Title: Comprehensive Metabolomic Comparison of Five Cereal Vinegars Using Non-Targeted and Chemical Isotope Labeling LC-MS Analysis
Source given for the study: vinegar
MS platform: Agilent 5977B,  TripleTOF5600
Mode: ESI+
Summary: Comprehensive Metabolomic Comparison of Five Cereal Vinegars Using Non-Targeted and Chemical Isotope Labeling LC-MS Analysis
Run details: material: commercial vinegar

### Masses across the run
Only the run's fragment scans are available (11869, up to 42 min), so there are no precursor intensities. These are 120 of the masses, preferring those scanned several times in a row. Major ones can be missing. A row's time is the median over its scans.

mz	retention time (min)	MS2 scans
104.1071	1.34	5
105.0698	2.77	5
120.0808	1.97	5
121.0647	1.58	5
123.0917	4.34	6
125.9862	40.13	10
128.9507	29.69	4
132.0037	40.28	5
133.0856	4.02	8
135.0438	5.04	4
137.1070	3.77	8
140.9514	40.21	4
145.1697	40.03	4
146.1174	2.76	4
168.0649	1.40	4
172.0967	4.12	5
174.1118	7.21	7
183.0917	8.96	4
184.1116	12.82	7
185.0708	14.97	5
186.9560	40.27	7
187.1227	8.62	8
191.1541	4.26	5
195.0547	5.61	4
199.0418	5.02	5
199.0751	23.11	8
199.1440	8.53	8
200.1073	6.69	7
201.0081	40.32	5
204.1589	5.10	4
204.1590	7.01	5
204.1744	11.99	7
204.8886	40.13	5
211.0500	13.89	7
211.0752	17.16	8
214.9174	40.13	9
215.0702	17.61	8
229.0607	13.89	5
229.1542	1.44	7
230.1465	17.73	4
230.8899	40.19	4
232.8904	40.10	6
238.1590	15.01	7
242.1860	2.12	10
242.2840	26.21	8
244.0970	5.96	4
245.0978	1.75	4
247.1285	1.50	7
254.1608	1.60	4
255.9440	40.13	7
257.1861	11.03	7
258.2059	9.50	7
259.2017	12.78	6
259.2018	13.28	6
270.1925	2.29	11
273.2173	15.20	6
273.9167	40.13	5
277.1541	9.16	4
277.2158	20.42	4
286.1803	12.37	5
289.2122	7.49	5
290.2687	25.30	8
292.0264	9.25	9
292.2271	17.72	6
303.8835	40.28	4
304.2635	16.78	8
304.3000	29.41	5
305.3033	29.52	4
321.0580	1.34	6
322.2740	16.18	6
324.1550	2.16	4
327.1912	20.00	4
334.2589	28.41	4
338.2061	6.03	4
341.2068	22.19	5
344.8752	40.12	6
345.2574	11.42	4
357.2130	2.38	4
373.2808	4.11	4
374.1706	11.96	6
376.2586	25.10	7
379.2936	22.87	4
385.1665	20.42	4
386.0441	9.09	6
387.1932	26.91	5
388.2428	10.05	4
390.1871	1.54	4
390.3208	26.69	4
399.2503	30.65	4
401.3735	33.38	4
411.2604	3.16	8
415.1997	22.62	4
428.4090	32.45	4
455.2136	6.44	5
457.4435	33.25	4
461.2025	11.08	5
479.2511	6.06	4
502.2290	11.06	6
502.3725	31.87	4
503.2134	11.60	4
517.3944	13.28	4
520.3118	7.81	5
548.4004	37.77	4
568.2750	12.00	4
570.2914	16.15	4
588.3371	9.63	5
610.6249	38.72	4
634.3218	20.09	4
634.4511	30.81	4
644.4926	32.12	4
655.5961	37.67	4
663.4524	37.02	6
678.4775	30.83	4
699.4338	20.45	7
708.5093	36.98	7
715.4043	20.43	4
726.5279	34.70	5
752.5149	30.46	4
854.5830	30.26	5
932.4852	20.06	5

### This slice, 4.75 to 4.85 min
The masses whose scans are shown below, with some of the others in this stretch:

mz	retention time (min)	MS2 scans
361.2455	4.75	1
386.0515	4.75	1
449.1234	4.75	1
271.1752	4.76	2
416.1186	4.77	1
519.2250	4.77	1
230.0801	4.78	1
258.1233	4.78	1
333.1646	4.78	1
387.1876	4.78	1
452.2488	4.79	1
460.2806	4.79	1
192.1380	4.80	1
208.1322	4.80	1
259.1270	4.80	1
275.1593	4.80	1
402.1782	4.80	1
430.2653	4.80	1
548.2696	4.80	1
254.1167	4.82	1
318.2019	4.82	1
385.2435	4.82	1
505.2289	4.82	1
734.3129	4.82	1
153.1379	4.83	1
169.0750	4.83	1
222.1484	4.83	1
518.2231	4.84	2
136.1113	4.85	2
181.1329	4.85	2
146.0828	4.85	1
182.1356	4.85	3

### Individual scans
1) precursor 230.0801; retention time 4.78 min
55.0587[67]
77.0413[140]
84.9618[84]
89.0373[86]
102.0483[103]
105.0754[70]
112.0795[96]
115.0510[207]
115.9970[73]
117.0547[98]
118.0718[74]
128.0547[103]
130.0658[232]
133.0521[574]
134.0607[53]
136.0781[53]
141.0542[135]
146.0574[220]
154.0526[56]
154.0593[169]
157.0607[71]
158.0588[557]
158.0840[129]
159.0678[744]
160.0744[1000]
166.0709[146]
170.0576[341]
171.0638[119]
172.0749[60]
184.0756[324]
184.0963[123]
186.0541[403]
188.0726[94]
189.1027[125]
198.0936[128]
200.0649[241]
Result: Neutral losses: CH2O2 to 184.0756. Small ions: 130.0658 C9H8N+. No formula scored well. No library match.

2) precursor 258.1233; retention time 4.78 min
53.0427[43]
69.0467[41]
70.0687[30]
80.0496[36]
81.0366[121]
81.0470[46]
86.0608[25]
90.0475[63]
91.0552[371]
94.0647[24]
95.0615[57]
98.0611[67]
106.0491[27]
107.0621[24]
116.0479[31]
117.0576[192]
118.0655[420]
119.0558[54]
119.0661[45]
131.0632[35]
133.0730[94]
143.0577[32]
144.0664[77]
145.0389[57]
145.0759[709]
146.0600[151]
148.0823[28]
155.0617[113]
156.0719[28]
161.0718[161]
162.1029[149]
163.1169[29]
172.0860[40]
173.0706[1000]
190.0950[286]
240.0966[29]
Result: Likely formula C14H15N3O2 ([M+H]+, ion C14H16N3O2+).
Peak formulas, by exact mass: m/z 173.0706 C10H9N2O+ | m/z 162.1029 C9H12N3+ | m/z 161.0718 C9H9N2O+ | m/z 155.0617 C10H7N2+ | m/z 146.0600 C9H8NO+ | m/z 145.0759 C9H9N2+ | m/z 145.0389 C8H5N2O+ | m/z 118.0655 C8H8N+ | m/z 98.0611 C5H8NO+ | m/z 95.0615 C5H7N2+ | m/z 91.0552 C7H7+

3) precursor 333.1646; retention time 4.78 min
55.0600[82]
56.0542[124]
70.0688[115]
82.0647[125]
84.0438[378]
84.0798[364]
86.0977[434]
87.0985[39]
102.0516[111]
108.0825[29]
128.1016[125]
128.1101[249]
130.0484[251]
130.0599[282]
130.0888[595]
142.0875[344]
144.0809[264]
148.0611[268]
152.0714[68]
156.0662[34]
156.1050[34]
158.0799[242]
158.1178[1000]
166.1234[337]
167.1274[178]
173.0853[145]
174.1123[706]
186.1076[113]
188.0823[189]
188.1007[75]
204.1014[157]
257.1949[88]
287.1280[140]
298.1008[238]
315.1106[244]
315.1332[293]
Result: Small ions: 152.0714 C8H10NO2+, 144.0809 C10H10N+, 142.0875 C7H12NO2+, 86.0977 C5H12N+, 84.0798 C5H10N+. No formula scored well. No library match.

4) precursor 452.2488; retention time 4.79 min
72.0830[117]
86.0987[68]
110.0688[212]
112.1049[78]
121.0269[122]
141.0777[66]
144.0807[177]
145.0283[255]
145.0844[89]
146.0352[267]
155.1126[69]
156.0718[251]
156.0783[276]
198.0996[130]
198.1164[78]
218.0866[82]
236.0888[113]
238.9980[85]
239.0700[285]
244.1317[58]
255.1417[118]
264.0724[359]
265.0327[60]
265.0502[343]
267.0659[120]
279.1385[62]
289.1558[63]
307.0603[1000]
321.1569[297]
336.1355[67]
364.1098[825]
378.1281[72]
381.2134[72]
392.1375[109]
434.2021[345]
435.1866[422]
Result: Ion formula probably C20H38NO10+. The call may need more than this one scan.

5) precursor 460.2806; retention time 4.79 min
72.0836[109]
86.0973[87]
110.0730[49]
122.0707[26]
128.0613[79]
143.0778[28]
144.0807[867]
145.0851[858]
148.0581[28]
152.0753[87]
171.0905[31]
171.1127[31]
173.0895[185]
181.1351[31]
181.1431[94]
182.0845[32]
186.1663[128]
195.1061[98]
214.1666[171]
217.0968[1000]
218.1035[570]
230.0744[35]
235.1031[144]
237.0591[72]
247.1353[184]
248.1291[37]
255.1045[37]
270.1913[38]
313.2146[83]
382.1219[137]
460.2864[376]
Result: Small ions: 144.0807 C10H10N+, 86.0973 C5H12N+. No formula scored well. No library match.

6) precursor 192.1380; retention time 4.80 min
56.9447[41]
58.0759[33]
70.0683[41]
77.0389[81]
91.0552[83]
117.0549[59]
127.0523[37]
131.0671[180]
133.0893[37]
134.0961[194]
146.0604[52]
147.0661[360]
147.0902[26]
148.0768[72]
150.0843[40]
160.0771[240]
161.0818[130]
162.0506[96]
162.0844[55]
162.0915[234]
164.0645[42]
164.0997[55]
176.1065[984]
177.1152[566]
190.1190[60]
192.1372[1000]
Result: Likely formula C12H17NO ([M+H]+, ion C12H18NO+). This scan alone may not settle the call.
Peak formulas, by exact mass: m/z 192.1372 C12H18NO+ precursor | m/z 176.1065 C11H14NO+ | m/z 162.0915 C10H12NO+ | m/z 148.0768 C9H10NO+ | m/z 134.0961 C9H12N+ | m/z 91.0552 C7H7+ | m/z 77.0389 C6H5+

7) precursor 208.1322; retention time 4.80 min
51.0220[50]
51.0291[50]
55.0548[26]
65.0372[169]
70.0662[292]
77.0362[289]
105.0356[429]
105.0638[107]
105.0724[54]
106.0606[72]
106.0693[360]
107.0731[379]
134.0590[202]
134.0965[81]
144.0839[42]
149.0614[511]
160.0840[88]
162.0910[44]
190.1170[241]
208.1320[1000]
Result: Ion formula C12H18NO2+; adduct and structure open.

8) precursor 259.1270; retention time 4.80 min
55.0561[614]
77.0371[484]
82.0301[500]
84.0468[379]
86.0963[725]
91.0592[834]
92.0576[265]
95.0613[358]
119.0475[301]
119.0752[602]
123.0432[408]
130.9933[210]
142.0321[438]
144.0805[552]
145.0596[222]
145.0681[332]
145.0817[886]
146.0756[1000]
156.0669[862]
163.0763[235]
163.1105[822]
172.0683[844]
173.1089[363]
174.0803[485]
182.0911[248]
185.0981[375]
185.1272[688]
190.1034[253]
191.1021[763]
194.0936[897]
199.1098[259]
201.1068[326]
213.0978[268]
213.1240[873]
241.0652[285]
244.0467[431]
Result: Ion formula probably C14H16N3O2+. The selected precursor is its M+1 isotope peak.

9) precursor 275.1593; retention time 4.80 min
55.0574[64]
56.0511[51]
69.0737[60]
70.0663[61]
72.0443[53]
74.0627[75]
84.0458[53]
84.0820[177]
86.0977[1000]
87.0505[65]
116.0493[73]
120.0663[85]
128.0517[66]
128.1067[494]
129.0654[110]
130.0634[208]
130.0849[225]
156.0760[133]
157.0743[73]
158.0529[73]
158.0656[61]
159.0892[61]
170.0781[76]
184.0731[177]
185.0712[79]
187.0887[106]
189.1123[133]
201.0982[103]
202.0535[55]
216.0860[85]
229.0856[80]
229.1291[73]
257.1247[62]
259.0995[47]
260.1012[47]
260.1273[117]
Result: Ion formula probably C12H23N2O5+. This scan alone may not settle the call.
Peak formulas, by exact mass: m/z 216.0860 C9H14NO5+ | m/z 189.1123 C9H17O4+ | m/z 129.0654 C5H9N2O2+ | m/z 128.1067 C7H14NO+ | m/z 120.0663 C4H10NO3+ | m/z 116.0493 C8H6N+ | m/z 86.0977 C5H12N+ | m/z 84.0820 C5H10N+ | m/z 72.0443 C3H6NO+ | m/z 70.0663 C4H8N+

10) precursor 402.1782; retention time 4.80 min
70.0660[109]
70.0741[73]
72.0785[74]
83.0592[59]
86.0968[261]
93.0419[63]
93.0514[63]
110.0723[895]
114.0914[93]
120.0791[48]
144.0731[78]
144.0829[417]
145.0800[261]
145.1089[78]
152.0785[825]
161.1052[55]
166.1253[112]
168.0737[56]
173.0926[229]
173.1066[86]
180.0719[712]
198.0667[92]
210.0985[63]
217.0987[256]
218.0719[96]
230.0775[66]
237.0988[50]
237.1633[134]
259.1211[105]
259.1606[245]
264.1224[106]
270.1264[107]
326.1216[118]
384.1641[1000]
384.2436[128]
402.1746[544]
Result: Small ions: 86.0968 C5H12N+, 70.0660 C4H8N+. No formula scored well. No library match.

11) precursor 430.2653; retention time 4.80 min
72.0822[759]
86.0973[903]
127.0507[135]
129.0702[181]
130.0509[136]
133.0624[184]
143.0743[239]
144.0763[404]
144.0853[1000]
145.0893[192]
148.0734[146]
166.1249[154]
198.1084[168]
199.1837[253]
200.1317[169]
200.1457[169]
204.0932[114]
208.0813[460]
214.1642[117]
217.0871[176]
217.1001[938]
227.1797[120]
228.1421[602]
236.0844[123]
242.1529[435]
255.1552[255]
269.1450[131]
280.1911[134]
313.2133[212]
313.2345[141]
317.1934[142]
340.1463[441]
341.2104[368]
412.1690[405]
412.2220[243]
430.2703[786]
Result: Small ions: 129.0702 C10H9+, 86.0973 C5H12N+. No formula scored well. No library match.

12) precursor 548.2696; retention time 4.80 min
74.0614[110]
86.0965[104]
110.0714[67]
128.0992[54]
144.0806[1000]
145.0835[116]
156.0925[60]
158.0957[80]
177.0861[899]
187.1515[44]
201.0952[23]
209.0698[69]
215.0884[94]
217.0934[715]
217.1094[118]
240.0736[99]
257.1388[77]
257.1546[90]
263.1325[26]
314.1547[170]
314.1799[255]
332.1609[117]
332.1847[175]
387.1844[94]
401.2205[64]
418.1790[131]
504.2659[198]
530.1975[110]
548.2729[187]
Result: Small ions: 144.0806 C10H10N+, 86.0965 C5H12N+, 74.0614 C3H8NO+. No formula scored well. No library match.

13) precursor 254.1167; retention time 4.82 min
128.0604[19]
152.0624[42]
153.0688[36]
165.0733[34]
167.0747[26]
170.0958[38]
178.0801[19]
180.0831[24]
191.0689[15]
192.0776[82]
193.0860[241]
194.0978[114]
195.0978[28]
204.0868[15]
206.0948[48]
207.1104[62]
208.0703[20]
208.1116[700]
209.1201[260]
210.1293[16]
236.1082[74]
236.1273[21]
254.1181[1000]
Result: Likely formula C16H15NO2 ([M+H]+, ion C16H16NO2+).
Peak formulas, by exact mass: m/z 254.1181 C16H16NO2+ precursor | m/z 236.1082 C16H14NO+ | m/z 208.1116 C15H14N+ | m/z 194.0978 C14H12N+ | m/z 170.0958 C12H12N+ | m/z 153.0688 C12H9+

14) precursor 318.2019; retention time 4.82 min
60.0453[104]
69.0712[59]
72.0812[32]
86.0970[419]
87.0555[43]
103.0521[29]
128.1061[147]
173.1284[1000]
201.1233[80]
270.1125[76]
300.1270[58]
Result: Likely formula C14H27N3O5 ([M+H]+, ion C14H28N3O5+). Class: Carboxylic acids and derivatives.
Peak formulas, by exact mass: m/z 201.1233 C9H17N2O3+ | m/z 173.1284 C8H17N2O2+ | m/z 128.1061 C7H14NO+ | m/z 87.0555 C3H7N2O+ | m/z 86.0970 C5H12N+ | m/z 69.0712 C5H9+ | m/z 60.0453 C2H6NO+
Structure candidates for C14H27N3O5 [M+H]+, most likely first: Ser-Ile-Val, CCC(C)C(NC(=O)C(N)CO)C(=O)NC(C(=O)O)C(C)C 0.24 | Ser-Leu-Val, CC(C)CC(NC(=O)C(N)CO)C(=O)NC(C(=O)O)C(C)C 0.11 | other 0.65

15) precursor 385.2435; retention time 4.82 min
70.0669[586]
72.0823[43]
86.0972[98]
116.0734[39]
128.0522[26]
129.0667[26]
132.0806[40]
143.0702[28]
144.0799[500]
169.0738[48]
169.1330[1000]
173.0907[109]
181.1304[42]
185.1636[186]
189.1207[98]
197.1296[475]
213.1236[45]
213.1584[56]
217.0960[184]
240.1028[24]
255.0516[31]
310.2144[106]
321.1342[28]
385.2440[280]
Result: Likely formula C18H32N4O5 ([M+H]+, ion C18H33N4O5+). Class: Polypeptides.
Peak formulas, by exact mass: m/z 385.2440 C18H33N4O5+ precursor | m/z 213.1584 C11H21N2O2+ | m/z 213.1236 C10H17N2O3+ | m/z 197.1296 C10H17N2O2+ | m/z 185.1636 C10H21N2O+ | m/z 181.1304 C5H17N4O3+ | m/z 169.1330 C9H17N2O+ | m/z 144.0799 C10H10N+ | m/z 132.0806 C9H10N+ | m/z 86.0972 C5H12N+
Structure candidates for C18H32N4O5 [M+H]+, most likely first: CC(C)CC(NC(=O)C(NC(=O)C1CCCN1)C(C)C)C(=O)NCC(=O)O (in silico) 0.09 | CCC(C)C(NC(=O)C(NC(=O)C1CCCN1)C(C)C)C(=O)NCC(=O)O (in silico) 0.06 | other 0.85

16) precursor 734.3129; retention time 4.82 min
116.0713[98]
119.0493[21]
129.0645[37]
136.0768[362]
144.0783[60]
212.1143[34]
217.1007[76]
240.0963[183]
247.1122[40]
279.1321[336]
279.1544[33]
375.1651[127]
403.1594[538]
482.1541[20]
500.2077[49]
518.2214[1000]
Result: Small ions: 136.0768 C8H10NO+, 116.0713 C5H10NO2+. No formula scored well. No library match.

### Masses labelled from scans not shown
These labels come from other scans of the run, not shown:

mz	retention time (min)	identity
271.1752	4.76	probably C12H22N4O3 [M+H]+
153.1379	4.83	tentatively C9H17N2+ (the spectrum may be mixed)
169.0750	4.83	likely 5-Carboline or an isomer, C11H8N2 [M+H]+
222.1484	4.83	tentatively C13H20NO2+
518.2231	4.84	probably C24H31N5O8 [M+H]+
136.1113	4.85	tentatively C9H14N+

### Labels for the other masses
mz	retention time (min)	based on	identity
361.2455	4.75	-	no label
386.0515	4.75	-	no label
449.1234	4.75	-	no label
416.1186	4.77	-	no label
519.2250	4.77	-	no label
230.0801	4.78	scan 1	no label
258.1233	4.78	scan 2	probably C14H15N3O2 [M+H]+
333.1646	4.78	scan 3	no label
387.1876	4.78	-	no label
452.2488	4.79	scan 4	tentatively C20H38NO10+
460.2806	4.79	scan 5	no label
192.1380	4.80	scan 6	probably C12H17NO [M+H]+
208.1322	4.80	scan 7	probably C12H18NO2+
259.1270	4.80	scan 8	perhaps an isotope peak of C14H16N3O2+
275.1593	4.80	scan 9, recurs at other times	tentatively C12H23N2O5+ (perhaps background, or a peak's tail)
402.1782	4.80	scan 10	no label
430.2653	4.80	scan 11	no label
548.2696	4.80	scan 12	no label
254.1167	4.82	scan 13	probably C16H15NO2 [M+H]+
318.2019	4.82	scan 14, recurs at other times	probably C14H27N3O5 [M+H]+ (perhaps background, or a peak's tail)
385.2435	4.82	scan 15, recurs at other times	probably C18H32N4O5 [M+H]+ (perhaps background, or a peak's tail)
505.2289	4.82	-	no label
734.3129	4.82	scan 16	no label
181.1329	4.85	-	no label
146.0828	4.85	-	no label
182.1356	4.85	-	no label